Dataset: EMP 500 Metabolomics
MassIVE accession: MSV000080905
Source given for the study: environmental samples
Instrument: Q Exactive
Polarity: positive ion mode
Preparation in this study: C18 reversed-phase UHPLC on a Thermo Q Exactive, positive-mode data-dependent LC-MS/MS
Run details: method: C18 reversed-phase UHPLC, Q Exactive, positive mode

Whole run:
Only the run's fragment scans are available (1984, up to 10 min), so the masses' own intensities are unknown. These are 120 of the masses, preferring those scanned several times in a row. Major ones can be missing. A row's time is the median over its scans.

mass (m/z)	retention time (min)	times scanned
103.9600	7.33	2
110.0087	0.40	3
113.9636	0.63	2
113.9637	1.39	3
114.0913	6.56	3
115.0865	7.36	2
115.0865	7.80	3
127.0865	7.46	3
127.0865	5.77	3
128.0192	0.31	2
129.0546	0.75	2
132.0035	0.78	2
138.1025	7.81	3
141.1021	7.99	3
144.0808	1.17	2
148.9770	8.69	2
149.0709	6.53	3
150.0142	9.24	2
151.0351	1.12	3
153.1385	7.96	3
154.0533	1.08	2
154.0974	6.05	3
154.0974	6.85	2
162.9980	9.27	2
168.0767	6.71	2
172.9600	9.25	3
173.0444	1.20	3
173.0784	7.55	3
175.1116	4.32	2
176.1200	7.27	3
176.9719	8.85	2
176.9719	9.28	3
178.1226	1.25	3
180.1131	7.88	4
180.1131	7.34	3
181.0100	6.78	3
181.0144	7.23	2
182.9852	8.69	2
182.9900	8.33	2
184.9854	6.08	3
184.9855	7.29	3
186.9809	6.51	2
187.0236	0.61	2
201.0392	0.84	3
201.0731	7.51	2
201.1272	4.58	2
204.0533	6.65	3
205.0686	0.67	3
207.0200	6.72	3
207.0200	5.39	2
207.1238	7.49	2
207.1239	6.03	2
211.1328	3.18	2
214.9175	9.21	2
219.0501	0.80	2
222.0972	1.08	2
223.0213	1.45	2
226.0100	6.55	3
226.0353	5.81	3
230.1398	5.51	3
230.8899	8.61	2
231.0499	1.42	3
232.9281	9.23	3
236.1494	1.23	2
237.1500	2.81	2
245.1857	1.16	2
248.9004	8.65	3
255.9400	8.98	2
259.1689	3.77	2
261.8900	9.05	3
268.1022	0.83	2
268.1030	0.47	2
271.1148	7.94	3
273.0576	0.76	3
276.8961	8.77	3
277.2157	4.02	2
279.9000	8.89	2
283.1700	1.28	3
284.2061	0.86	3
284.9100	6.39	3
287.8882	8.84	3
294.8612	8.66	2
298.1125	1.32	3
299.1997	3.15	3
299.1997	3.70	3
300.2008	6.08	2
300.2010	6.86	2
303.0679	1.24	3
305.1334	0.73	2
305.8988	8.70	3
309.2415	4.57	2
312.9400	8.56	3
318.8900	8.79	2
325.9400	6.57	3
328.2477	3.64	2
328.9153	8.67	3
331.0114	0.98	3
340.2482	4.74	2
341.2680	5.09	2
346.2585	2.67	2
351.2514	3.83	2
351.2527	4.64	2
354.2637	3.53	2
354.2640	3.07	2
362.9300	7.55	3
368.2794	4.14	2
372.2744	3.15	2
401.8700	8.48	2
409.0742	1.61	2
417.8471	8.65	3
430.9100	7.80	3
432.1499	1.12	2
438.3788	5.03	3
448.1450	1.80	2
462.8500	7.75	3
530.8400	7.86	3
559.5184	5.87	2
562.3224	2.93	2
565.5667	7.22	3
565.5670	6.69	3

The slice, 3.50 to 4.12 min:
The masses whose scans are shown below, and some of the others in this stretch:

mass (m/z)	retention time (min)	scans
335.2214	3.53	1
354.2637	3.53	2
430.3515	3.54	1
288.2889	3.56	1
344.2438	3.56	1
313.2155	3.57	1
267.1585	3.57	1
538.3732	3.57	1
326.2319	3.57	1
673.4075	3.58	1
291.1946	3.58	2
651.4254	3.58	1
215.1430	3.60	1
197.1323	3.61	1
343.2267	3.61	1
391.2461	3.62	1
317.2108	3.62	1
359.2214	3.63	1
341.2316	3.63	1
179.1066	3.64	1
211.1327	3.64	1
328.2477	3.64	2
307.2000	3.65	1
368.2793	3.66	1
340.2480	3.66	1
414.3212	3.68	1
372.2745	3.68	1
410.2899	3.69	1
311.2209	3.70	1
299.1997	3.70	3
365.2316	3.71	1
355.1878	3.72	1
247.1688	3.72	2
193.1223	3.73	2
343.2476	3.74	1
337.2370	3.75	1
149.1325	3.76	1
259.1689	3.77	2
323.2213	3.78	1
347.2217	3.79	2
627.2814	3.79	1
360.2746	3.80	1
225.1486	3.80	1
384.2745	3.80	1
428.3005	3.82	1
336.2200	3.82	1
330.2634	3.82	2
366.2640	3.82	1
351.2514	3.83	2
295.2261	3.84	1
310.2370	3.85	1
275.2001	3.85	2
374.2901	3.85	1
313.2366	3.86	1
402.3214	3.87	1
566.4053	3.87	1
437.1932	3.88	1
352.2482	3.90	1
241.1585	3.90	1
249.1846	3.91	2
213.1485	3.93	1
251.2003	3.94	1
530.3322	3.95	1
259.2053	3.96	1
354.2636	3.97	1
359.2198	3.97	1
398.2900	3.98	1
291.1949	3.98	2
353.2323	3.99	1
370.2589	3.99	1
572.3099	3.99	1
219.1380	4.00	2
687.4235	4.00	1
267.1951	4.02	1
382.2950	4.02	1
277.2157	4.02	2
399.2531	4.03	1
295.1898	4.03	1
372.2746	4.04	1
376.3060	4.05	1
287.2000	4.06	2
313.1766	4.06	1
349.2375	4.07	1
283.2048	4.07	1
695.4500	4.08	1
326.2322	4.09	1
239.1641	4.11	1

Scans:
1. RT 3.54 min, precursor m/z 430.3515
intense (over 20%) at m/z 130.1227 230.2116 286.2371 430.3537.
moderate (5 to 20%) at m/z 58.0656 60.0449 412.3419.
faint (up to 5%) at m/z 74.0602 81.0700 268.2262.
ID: Ion formula probably C24H48NO5+.
Assigned peaks:
58.0656 C3H8N+
60.0449 C2H6NO+
74.0602 C3H8NO+
81.0700 C6H9+
130.1227 C7H16NO+
230.2116 C13H28NO2+
268.2262 C16H30NO2+ loss of C8H18O3
286.2371 C16H32NO3+ loss of C8H16O2
412.3419 C24H46NO4+ loss of H2O
430.3537 C24H48NO5+ (precursor)

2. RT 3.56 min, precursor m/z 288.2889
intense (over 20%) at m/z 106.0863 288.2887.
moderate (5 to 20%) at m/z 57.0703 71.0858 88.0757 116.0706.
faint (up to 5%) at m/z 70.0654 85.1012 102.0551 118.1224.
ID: The ion is C17H38NO2+.
Assigned peaks:
57.0703 C4H9+
71.0858 C5H11+
85.1012 C6H13+
288.2887 C17H38NO2+ (precursor)

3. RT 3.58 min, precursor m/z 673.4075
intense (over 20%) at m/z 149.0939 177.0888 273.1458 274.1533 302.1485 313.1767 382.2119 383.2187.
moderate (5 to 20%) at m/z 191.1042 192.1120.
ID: Ranked ion formulas (unconfirmed): C40H58NaO7+, score 0.08.

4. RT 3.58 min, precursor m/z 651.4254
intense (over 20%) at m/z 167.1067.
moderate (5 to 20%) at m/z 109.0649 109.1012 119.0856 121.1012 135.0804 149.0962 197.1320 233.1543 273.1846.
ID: Ranked ion formulas (unconfirmed): C40H59O7+, score 0.62. The first would be C40H58O7 as [M+H]+. Under C40H59O7+: fragments: 273.1846 C18H25O2+, 233.1543 C15H21O2+, 197.1320 C15H17+, 167.1067 C10H15O2+, 149.0962 C10H13O+, 135.0804 C9H11O+, 121.1012 C9H13+, 119.0856 C9H11+, 109.1012 C8H13+, 109.0649 C7H9O+.

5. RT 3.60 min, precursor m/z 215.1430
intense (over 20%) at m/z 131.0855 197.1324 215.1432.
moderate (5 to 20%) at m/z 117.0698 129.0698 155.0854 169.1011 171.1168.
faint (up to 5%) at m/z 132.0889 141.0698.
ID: The ion is C15H19O+.
Assigned peaks:
117.0698 C9H9+ loss of C6H10O
129.0698 C10H9+ loss of C5H10O
131.0855 C10H11+ loss of C5H8O
141.0698 C11H9+ loss of C4H10O
155.0854 C12H11+ loss of C3H8O
169.1011 C13H13+ loss of C2H6O
171.1168 C13H15+ loss of C2H4O
197.1324 C15H17+ loss of H2O
215.1432 C15H19O+ (precursor)

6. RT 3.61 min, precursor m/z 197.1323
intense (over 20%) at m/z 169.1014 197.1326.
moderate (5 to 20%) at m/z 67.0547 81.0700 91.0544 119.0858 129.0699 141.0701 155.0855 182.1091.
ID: The ion is C15H17+.
Assigned peaks:
67.0547 C5H7+ loss of C10H10
81.0700 C6H9+ loss of C9H8
91.0544 C7H7+ loss of C8H10
119.0858 C9H11+ loss of C6H6
129.0699 C10H9+ loss of C5H8
141.0701 C11H9+ loss of C4H8
155.0855 C12H11+ loss of C3H6
169.1014 C13H13+ loss of C2H4
182.1091 C14H14+•
197.1326 C15H17+ (precursor)

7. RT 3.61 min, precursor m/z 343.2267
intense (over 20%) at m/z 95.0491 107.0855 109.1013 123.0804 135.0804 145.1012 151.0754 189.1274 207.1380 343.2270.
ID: The ion is C22H31O3+.
Assigned peaks:
95.0491 C6H7O+
107.0855 C8H11+
109.1013 C8H13+
123.0804 C8H11O+
135.0804 C9H11O+
145.1012 C11H13+ loss of C11H18O3
151.0754 C9H11O2+ loss of C13H20O
189.1274 C13H17O+ loss of C9H14O2
207.1380 C13H19O2+ loss of C9H12O
343.2270 C22H31O3+ (precursor)

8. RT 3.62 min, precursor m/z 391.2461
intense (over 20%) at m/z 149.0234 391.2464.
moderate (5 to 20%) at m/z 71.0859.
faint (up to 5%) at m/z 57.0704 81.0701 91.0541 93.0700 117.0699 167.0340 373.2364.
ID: Ion formula probably C23H35O5+.
Assigned peaks:
57.0704 C4H9+
71.0859 C5H11+
81.0701 C6H9+
91.0541 C7H7+
93.0700 C7H9+
117.0699 C9H9+
149.0234 C8H5O3+
167.0340 C8H7O4+
373.2364 C23H33O4+ loss of H2O
391.2464 C23H35O5+ (precursor)

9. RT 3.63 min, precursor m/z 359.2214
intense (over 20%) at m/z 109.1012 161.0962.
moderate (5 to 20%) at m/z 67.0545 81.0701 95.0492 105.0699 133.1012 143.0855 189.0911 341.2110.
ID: The ion is C22H31O4+.
Assigned peaks:
67.0545 C5H7+
81.0701 C6H9+
95.0492 C6H7O+
105.0699 C8H9+
109.1012 C8H13+
133.1012 C10H13+
143.0855 C11H11+
161.0962 C11H13O+ loss of C11H18O3
189.0911 C12H13O2+ loss of C10H18O2
341.2110 C22H29O3+ loss of H2O

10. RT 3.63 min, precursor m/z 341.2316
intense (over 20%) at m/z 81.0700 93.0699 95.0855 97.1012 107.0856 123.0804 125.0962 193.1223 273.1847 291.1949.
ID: Likely formula C19H32O5 ([M+H]+, ion C19H33O5+).
Assigned peaks:
81.0700 C6H9+
93.0699 C7H9+
95.0855 C7H11+
97.1012 C7H13+
107.0856 C8H11+
123.0804 C8H11O+
125.0962 C8H13O+
193.1223 C12H17O2+ loss of C7H16O3
273.1847 C18H25O2+
291.1949 C18H27O3+

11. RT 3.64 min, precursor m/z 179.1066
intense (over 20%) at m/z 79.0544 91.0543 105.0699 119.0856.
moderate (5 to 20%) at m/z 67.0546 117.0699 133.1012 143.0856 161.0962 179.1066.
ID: The ion is C11H15O2+.
Assigned peaks:
67.0546 C5H7+ loss of C6H8O2
79.0544 C6H7+ loss of C5H8O2
91.0543 C7H7+ loss of C4H8O2
105.0699 C8H9+ loss of C3H6O2
117.0699 C9H9+ loss of C2H6O2
119.0856 C9H11+ loss of C2H4O2
133.1012 C10H13+ loss of CH2O2
143.0856 C11H11+ loss of 2 H2O
161.0962 C11H13O+ loss of H2O
179.1066 C11H15O2+ (precursor)

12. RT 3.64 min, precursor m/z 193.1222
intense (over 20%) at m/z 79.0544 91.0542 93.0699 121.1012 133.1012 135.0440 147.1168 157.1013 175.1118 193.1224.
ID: The ion is C12H17O2+.
Assigned peaks:
79.0544 C6H7+ loss of C6H10O2
91.0542 C7H7+ loss of C5H10O2
93.0699 C7H9+ loss of C5H8O2
121.1012 C9H13+ loss of C3H4O2
133.1012 C10H13+ loss of C2H4O2
135.0440 C8H7O2+ loss of C4H10
147.1168 C11H15+ loss of CH2O2
157.1013 C12H13+ loss of 2 H2O
175.1118 C12H15O+ loss of H2O
193.1224 C12H17O2+ (precursor)

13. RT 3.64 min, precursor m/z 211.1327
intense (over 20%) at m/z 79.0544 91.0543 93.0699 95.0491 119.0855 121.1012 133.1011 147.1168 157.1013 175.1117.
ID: The ion is C12H19O3+.
Assigned peaks:
79.0544 C6H7+ loss of C6H12O3
91.0543 C7H7+ loss of C5H12O3
93.0699 C7H9+ loss of C5H10O3
95.0491 C6H7O+ loss of C6H12O2
119.0855 C9H11+ loss of C3H8O3
121.1012 C9H13+ loss of C3H6O3
133.1011 C10H13+ loss of C2H6O3
147.1168 C11H15+ loss of CH2O2 + H2O
157.1013 C12H13+ loss of 3 H2O
175.1117 C12H15O+ loss of 2 H2O

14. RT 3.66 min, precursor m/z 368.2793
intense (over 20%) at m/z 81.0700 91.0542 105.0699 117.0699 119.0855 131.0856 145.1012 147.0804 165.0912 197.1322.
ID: The ion is C21H38NO4+.
Assigned peaks:
81.0700 C6H9+
91.0542 C7H7+
105.0699 C8H9+
117.0699 C9H9+
119.0855 C9H11+
131.0856 C10H11+
145.1012 C11H13+
147.0804 C10H11O+
165.0912 C10H13O2+
197.1322 C15H17+

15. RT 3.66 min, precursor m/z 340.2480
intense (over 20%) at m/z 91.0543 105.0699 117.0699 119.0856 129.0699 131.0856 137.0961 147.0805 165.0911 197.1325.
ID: Likely formula C19H30O4 ([M+NH4]+, ion C19H34NO4+).
Assigned peaks:
91.0543 C7H7+
105.0699 C8H9+
117.0699 C9H9+
119.0856 C9H11+
129.0699 C10H9+
131.0856 C10H11+
137.0961 C9H13O+
147.0805 C10H11O+
165.0911 C10H13O2+ loss of C9H21NO2

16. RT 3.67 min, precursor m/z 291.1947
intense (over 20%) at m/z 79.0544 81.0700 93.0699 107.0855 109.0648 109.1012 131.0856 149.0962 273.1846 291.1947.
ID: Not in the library, but it fragments like FA 18:4;O offset by -2.0157 = -H2. That gives C18H26O3 ([M+H]+). Most simply two fewer hydrogens (one more ring or double bond), position undetermined. The link is tentative.
Assigned peaks:
79.0544 C6H7+
81.0700 C6H9+
93.0699 C7H9+ loss of C11H18O3
107.0855 C8H11+ loss of C10H16O3
109.0648 C7H9O+ loss of C11H18O2
109.1012 C8H13+ loss of C10H14O3
131.0856 C10H11+ loss of C8H16O3
149.0962 C10H13O+ loss of C8H14O2
273.1846 C18H25O2+ loss of H2O
291.1947 C18H27O3+ (precursor)

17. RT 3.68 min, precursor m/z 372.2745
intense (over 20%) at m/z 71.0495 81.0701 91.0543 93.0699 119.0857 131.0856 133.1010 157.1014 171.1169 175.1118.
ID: Likely formula C20H34O5 ([M+NH4]+, ion C20H38NO5+).
Assigned peaks:
71.0495 C4H7O+
81.0701 C6H9+
91.0543 C7H7+
93.0699 C7H9+
119.0857 C9H11+
131.0856 C10H11+
133.1010 C10H13+
157.1014 C12H13+
171.1169 C13H15+
175.1118 C12H15O+

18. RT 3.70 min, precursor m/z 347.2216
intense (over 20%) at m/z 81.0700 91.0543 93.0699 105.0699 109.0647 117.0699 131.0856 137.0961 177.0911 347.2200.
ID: The ion is C21H31O4+.
Assigned peaks:
81.0700 C6H9+
91.0543 C7H7+
93.0699 C7H9+
105.0699 C8H9+
109.0647 C7H9O+
117.0699 C9H9+
131.0856 C10H11+
137.0961 C9H13O+
177.0911 C11H13O2+ loss of C10H18O2
347.2200 C21H31O4+ (precursor)

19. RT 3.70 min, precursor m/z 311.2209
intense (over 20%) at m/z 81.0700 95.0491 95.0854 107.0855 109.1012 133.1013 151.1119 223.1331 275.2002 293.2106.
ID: The ion is C18H31O4+. Class: Fatty Acyls.
Assigned peaks:
81.0700 C6H9+
95.0491 C6H7O+
95.0854 C7H11+
107.0855 C8H11+
109.1012 C8H13+
133.1013 C10H13+ loss of C8H18O4
151.1119 C10H15O+ loss of C8H16O3
223.1331 C13H19O3+ loss of C5H12O
275.2002 C18H27O2+ loss of 2 H2O
293.2106 C18H29O3+ loss of H2O

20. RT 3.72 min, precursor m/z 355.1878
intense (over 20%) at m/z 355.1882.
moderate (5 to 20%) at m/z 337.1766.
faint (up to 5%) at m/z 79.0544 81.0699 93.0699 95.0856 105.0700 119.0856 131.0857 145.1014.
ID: Likely formula C20H28O4 ([M+Na]+, ion C20H28NaO4+).
Assigned peaks:
79.0544 C6H7+
81.0699 C6H9+
93.0699 C7H9+
95.0856 C7H11+
105.0700 C8H9+
119.0856 C9H11+
131.0857 C10H11+
145.1014 C11H13+
337.1766 C20H26NaO3+ loss of H2O
355.1882 C20H28NaO4+ (precursor)

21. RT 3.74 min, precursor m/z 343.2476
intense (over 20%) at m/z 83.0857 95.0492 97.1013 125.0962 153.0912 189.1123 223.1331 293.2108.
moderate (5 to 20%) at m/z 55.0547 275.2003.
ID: Likely formula C19H34O5 ([M+H]+, ion C19H35O5+). Class: Fatty Acyls.
Assigned peaks:
55.0547 C4H7+
83.0857 C6H11+
95.0492 C6H7O+
97.1013 C7H13+
125.0962 C8H13O+
153.0912 C9H13O2+ loss of C10H22O3
189.1123 C9H17O4+ loss of C10H18O
275.2003 C18H27O2+
293.2108 C18H29O3+

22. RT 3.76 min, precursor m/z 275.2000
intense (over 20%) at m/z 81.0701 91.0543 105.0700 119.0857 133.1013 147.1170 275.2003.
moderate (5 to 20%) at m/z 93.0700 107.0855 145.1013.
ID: The ion is C18H27O2+. Class: Fatty Acyls.
Assigned peaks:
81.0701 C6H9+ loss of C12H18O2
91.0543 C7H7+ loss of C11H20O2
93.0700 C7H9+ loss of C11H18O2
105.0700 C8H9+ loss of C10H18O2
107.0855 C8H11+ loss of C10H16O2
119.0857 C9H11+ loss of C9H16O2
133.1013 C10H13+ loss of C8H14O2
145.1013 C11H13+ loss of C7H14O2
147.1170 C11H15+ loss of C7H12O2
275.2003 C18H27O2+ (precursor)

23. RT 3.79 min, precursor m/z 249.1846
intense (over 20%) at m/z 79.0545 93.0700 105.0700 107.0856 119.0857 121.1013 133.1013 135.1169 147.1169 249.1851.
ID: The ion is C16H25O2+.
Assigned peaks:
79.0545 C6H7+ loss of C10H18O2
93.0700 C7H9+ loss of C9H16O2
105.0700 C8H9+ loss of C8H16O2
107.0856 C8H11+ loss of C8H14O2
119.0857 C9H11+ loss of C7H14O2
121.1013 C9H13+ loss of C7H12O2
133.1013 C10H13+ loss of C6H12O2
135.1169 C10H15+ loss of C6H10O2
147.1169 C11H15+ loss of C5H10O2
249.1851 C16H25O2+ (precursor)

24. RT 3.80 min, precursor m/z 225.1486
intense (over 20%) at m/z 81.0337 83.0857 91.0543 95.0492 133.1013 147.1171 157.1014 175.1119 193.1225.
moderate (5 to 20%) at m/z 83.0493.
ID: The ion is C13H21O3+.
Assigned peaks:
81.0337 C5H5O+ loss of C8H16O2
83.0493 C5H7O+ loss of C8H14O2
83.0857 C6H11+ loss of C7H10O3
91.0543 C7H7+ loss of C6H14O3
95.0492 C6H7O+ loss of C7H14O2
133.1013 C10H13+ loss of C3H8O3
147.1171 C11H15+ loss of C2H6O3
157.1014 C12H13+
175.1119 C12H15O+
193.1225 C12H17O2+ loss of CH4O

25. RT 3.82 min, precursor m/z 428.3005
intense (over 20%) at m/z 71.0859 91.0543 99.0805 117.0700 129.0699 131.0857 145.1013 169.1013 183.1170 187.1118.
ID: Likely formula C23H38O6 ([M+NH4]+, ion C23H42NO6+).
Assigned peaks:
71.0859 C5H11+
91.0543 C7H7+
99.0805 C6H11O+
117.0700 C9H9+
129.0699 C10H9+
131.0857 C10H11+
145.1013 C11H13+
169.1013 C13H13+
183.1170 C14H15+
187.1118 C13H15O+

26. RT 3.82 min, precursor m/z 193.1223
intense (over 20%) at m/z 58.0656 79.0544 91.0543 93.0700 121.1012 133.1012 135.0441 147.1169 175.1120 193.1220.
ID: The ion is C12H17O2+. May be an in-source fragment.
Assigned peaks:
79.0544 C6H7+ loss of C6H10O2
91.0543 C7H7+ loss of C5H10O2
93.0700 C7H9+ loss of C5H8O2
121.1012 C9H13+ loss of C3H4O2
133.1012 C10H13+ loss of C2H4O2
135.0441 C8H7O2+ loss of C4H10
147.1169 C11H15+ loss of CH2O2
175.1120 C12H15O+ loss of H2O
193.1220 C12H17O2+ (precursor)

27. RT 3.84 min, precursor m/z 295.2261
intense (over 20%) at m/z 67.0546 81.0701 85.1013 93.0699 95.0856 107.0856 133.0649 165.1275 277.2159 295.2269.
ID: The ion is C18H31O3+. Class: Fatty Acyls.
Assigned peaks:
67.0546 C5H7+
81.0701 C6H9+
85.1013 C6H13+
93.0699 C7H9+
95.0856 C7H11+
107.0856 C8H11+ loss of C10H20O3
133.0649 C9H9O+
165.1275 C11H17O+ loss of C7H14O2
277.2159 C18H29O2+ loss of H2O
295.2269 C18H31O3+ (precursor)

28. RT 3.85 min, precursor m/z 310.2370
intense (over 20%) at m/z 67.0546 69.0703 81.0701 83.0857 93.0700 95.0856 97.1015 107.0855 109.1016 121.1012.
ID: The ion is C18H32NO3+.
Assigned peaks:
67.0546 C5H7+
69.0703 C5H9+
81.0701 C6H9+
83.0857 C6H11+
93.0700 C7H9+
95.0856 C7H11+
97.1015 C7H13+
107.0855 C8H11+
109.1016 C8H13+
121.1012 C9H13+ loss of C9H19NO3

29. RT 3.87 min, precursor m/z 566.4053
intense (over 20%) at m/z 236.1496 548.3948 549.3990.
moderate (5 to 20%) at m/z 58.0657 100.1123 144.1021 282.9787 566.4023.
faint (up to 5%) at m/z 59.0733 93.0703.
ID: Likely formula C32H55NO7 ([M+H]+, ion C32H56NO7+).
Assigned peaks:
58.0657 C3H8N+
93.0703 C7H9+
100.1123 C6H14N+
144.1021 C7H14NO2+
236.1496 C10H22NO5+
548.3948 C32H54NO6+ loss of H2O
566.4023 C32H56NO7+ (precursor)

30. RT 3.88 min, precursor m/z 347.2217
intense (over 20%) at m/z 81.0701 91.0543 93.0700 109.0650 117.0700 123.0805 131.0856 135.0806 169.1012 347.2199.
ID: The ion is C21H31O4+.
Assigned peaks:
81.0701 C6H9+
91.0543 C7H7+
93.0700 C7H9+
109.0650 C7H9O+
117.0700 C9H9+
123.0805 C8H11O+
131.0856 C10H11+
135.0806 C9H11O+
169.1012 C13H13+ loss of C8H18O4
347.2199 C21H31O4+ (precursor)

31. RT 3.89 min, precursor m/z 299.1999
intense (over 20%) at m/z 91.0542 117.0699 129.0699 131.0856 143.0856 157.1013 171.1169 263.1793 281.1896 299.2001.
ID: The ion is C20H27O2+.
Assigned peaks:
91.0542 C7H7+
117.0699 C9H9+ loss of C11H18O2
129.0699 C10H9+ loss of C10H18O2
131.0856 C10H11+ loss of C10H16O2
143.0856 C11H11+ loss of C9H16O2
157.1013 C12H13+ loss of C8H14O2
171.1169 C13H15+ loss of C7H12O2
263.1793 C20H23+ loss of 2 H2O
281.1896 C20H25O+ loss of H2O
299.2001 C20H27O2+ (precursor)

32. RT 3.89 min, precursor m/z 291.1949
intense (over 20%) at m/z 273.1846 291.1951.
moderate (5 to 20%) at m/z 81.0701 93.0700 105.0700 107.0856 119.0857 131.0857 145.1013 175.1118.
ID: Level 3: related to the [M+H-H2O]+ ion of Prostaglandin A1, CCCCCC(O)C=CC1C=CC(=O)C1CCCCCCC(=O)O, with -C2H4 (-28.0313 Da). That gives C18H27O3+. The link is tentative.
Assigned peaks:
81.0701 C6H9+
93.0700 C7H9+ loss of C11H18O3
105.0700 C8H9+ loss of C10H18O3
107.0856 C8H11+ loss of C10H16O3
119.0857 C9H11+ loss of C9H16O3
131.0857 C10H11+ loss of C8H16O3
145.1013 C11H13+ loss of C7H14O3
175.1118 C12H15O+ loss of C6H12O2
273.1846 C18H25O2+ loss of H2O
291.1951 C18H27O3+ (precursor)

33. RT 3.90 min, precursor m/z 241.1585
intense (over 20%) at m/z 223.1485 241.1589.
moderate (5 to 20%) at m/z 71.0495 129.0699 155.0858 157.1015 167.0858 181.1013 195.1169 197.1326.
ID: The ion is C17H21O+.
Assigned peaks:
71.0495 C4H7O+ loss of C13H14
129.0699 C10H9+ loss of C7H12O
155.0858 C12H11+ loss of C5H10O
157.1015 C12H13+ loss of C5H8O
167.0858 C13H11+ loss of C4H10O
181.1013 C14H13+ loss of C3H8O
195.1169 C15H15+ loss of C2H6O
197.1326 C15H17+ loss of C2H4O
223.1485 C17H19+ loss of H2O
241.1589 C17H21O+ (precursor)

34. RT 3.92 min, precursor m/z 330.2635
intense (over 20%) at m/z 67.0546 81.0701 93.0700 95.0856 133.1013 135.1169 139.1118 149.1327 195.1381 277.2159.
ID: Likely formula C18H32O4 ([M+NH4]+, ion C18H36NO4+).
Assigned peaks:
67.0546 C5H7+
81.0701 C6H9+
93.0700 C7H9+
95.0856 C7H11+
133.1013 C10H13+
135.1169 C10H15+
139.1118 C9H15O+ loss of C9H21NO3
149.1327 C11H17+
277.2159 C18H29O2+ loss of 2 H2O + NH3

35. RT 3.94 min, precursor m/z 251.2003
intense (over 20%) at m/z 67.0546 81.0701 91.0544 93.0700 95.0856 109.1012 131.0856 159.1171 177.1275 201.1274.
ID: The ion is C16H27O2+. Class: Fatty Acyls.
Assigned peaks:
67.0546 C5H7+ loss of C11H20O2
81.0701 C6H9+ loss of C10H18O2
91.0544 C7H7+ loss of C9H20O2
93.0700 C7H9+ loss of C9H18O2
95.0856 C7H11+ loss of C9H16O2
109.1012 C8H13+ loss of C8H14O2
131.0856 C10H11+
177.1275 C12H17O+ loss of C4H10O

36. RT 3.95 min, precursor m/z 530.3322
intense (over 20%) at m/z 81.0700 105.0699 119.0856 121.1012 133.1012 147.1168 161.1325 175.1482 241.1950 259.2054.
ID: Likely formula C27H44O9 ([M+NH4]+, ion C27H48NO9+).
Assigned peaks:
81.0700 C6H9+
105.0699 C8H9+
119.0856 C9H11+
121.1012 C9H13+
133.1012 C10H13+
147.1168 C11H15+
161.1325 C12H17+
175.1482 C13H19+
241.1950 C18H25+
259.2054 C18H27O+

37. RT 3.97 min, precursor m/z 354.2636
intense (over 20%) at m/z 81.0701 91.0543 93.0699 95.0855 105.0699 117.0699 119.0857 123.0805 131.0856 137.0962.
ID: The ion is C20H36NO4+.
Assigned peaks:
81.0701 C6H9+
91.0543 C7H7+
93.0699 C7H9+
95.0855 C7H11+
105.0699 C8H9+
117.0699 C9H9+
119.0857 C9H11+
123.0805 C8H11O+
131.0856 C10H11+
137.0962 C9H13O+

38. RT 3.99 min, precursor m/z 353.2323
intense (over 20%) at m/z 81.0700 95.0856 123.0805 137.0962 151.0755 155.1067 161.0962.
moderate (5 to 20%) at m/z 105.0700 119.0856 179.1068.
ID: The ion is C20H33O5+.
Assigned peaks:
81.0700 C6H9+
95.0856 C7H11+
105.0700 C8H9+
119.0856 C9H11+
123.0805 C8H11O+
137.0962 C9H13O+
151.0755 C9H11O2+
155.1067 C9H15O2+ loss of C11H18O3
161.0962 C11H13O+ loss of C9H20O4
179.1068 C11H15O2+ loss of C9H18O3

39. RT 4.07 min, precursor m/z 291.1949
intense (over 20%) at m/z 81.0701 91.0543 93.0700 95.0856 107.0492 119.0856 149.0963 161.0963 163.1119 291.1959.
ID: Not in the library, but it fragments like FA 18:4 offset by +13.9793 = +O -H2. Likely C18H26O3, observed as [M+H]+. Suggests CH2 oxidized to a carbonyl. Treat the relationship as a lead only.
Assigned peaks:
81.0701 C6H9+
91.0543 C7H7+
93.0700 C7H9+ loss of C11H18O3
95.0856 C7H11+ loss of C11H16O3
107.0492 C7H7O+ loss of C11H20O2
119.0856 C9H11+ loss of C9H16O3
149.0963 C10H13O+ loss of C8H14O2
161.0963 C11H13O+ loss of C7H14O2
163.1119 C11H15O+ loss of C7H12O2
291.1959 C18H27O3+ (precursor)

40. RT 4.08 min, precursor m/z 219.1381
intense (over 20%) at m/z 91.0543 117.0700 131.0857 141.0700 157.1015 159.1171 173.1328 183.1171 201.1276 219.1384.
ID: The ion is C14H19O2+.
Assigned peaks:
91.0543 C7H7+ loss of C7H12O2
117.0700 C9H9+ loss of C5H10O2
131.0857 C10H11+ loss of C4H8O2
141.0700 C11H9+
157.1015 C12H13+ loss of C2H6O2
159.1171 C12H15+ loss of C2H4O2
173.1328 C13H17+ loss of CH2O2
183.1171 C14H15+ loss of 2 H2O
201.1276 C14H17O+ loss of H2O
219.1384 C14H19O2+ (precursor)

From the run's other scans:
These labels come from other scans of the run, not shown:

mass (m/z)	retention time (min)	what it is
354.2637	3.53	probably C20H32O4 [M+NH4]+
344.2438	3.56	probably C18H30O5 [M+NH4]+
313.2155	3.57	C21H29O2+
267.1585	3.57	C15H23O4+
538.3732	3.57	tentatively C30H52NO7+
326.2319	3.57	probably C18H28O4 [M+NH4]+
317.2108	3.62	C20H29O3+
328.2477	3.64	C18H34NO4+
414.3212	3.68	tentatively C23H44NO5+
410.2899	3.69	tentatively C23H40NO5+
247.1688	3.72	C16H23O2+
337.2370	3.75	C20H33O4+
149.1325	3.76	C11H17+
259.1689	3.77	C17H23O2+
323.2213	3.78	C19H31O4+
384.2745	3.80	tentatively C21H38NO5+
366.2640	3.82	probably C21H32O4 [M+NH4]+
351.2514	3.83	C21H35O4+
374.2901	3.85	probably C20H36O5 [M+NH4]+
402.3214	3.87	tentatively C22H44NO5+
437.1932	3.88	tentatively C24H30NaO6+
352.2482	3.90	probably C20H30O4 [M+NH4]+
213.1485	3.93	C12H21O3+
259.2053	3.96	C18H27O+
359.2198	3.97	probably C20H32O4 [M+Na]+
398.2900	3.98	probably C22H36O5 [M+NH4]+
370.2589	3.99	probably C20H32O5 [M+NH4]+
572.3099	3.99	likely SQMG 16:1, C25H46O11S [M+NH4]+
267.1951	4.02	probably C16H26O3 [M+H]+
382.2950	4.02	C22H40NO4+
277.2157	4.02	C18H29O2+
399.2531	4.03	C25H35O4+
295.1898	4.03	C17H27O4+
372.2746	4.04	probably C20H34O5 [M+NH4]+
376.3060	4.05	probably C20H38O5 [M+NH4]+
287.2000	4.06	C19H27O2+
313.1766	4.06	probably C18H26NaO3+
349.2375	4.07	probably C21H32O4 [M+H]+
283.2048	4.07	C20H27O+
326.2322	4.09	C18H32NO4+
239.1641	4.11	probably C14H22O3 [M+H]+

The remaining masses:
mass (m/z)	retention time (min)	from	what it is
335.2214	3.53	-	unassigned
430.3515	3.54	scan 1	tentatively C24H48NO5+
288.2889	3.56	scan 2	C17H38NO2+
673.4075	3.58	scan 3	unassigned
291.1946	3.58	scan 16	probably C18H26O3 [M+H]+
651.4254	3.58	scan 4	unassigned
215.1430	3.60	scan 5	C15H19O+
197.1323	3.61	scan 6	C15H17+
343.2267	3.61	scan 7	C22H31O3+
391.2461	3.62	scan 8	tentatively C23H35O5+
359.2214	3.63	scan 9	C22H31O4+
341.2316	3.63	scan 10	probably C19H32O5 [M+H]+
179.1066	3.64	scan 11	C11H15O2+
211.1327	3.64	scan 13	C12H19O3+
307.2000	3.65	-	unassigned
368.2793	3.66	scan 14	C21H38NO4+
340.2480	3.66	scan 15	probably C19H30O4 [M+NH4]+
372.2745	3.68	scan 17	probably C20H34O5 [M+NH4]+
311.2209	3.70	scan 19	C18H31O4+
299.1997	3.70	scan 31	C20H27O2+
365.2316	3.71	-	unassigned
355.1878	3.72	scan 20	probably C20H28O4 [M+Na]+
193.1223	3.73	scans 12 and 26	C12H17O2+
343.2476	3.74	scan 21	probably C19H34O5 [M+H]+
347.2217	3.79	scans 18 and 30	C21H31O4+
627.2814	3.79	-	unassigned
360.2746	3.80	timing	probably [M+NH4]+ of the molecule that gives 343.2476 (C19H34O5)
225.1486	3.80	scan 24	C13H21O3+
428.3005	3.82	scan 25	probably C23H38O6 [M+NH4]+
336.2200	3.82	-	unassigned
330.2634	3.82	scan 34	probably C18H32O4 [M+NH4]+
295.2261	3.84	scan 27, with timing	probably [M+H-H2O]+ of the molecule that gives 330.2634 (C18H32O4)
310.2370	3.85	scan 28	C18H32NO3+
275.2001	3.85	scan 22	C18H27O2+
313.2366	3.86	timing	probably [M+H]+ of the molecule that gives 330.2634 (C18H32O4)
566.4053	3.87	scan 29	probably C32H55NO7 [M+H]+
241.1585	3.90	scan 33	C17H21O+
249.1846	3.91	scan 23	C16H25O2+
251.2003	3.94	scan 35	C16H27O2+
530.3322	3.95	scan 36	probably C27H44O9 [M+NH4]+
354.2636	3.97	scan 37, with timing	probably [M+NH4]+ of the molecule that gives 359.2198 (C20H32O4)
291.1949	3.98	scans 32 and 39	probably C18H26O3 [M+H]+
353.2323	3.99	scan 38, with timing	probably [M+H]+ of the molecule that gives 370.2589 (C20H32O5)
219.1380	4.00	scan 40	C14H19O2+
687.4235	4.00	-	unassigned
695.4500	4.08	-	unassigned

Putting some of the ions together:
- At 3.74 min, 2 masses probably come from one molecule, C19H34O5: 343.2476 [M+H]+ and 360.2746 [M+NH4]+.
- At 3.82 min, 3 masses probably come from one molecule, C18H32O4: 330.2634 [M+NH4]+, 313.2366 [M+H]+ and 295.2261 [M+H-H2O]+.
- At 3.97 min, 2 masses probably come from one molecule, C20H32O4: 359.2198 [M+Na]+ and 354.2636 [M+NH4]+.
- At 3.99 min, 2 masses probably come from one molecule, C20H32O5: 370.2589 [M+NH4]+ and 353.2323 [M+H]+.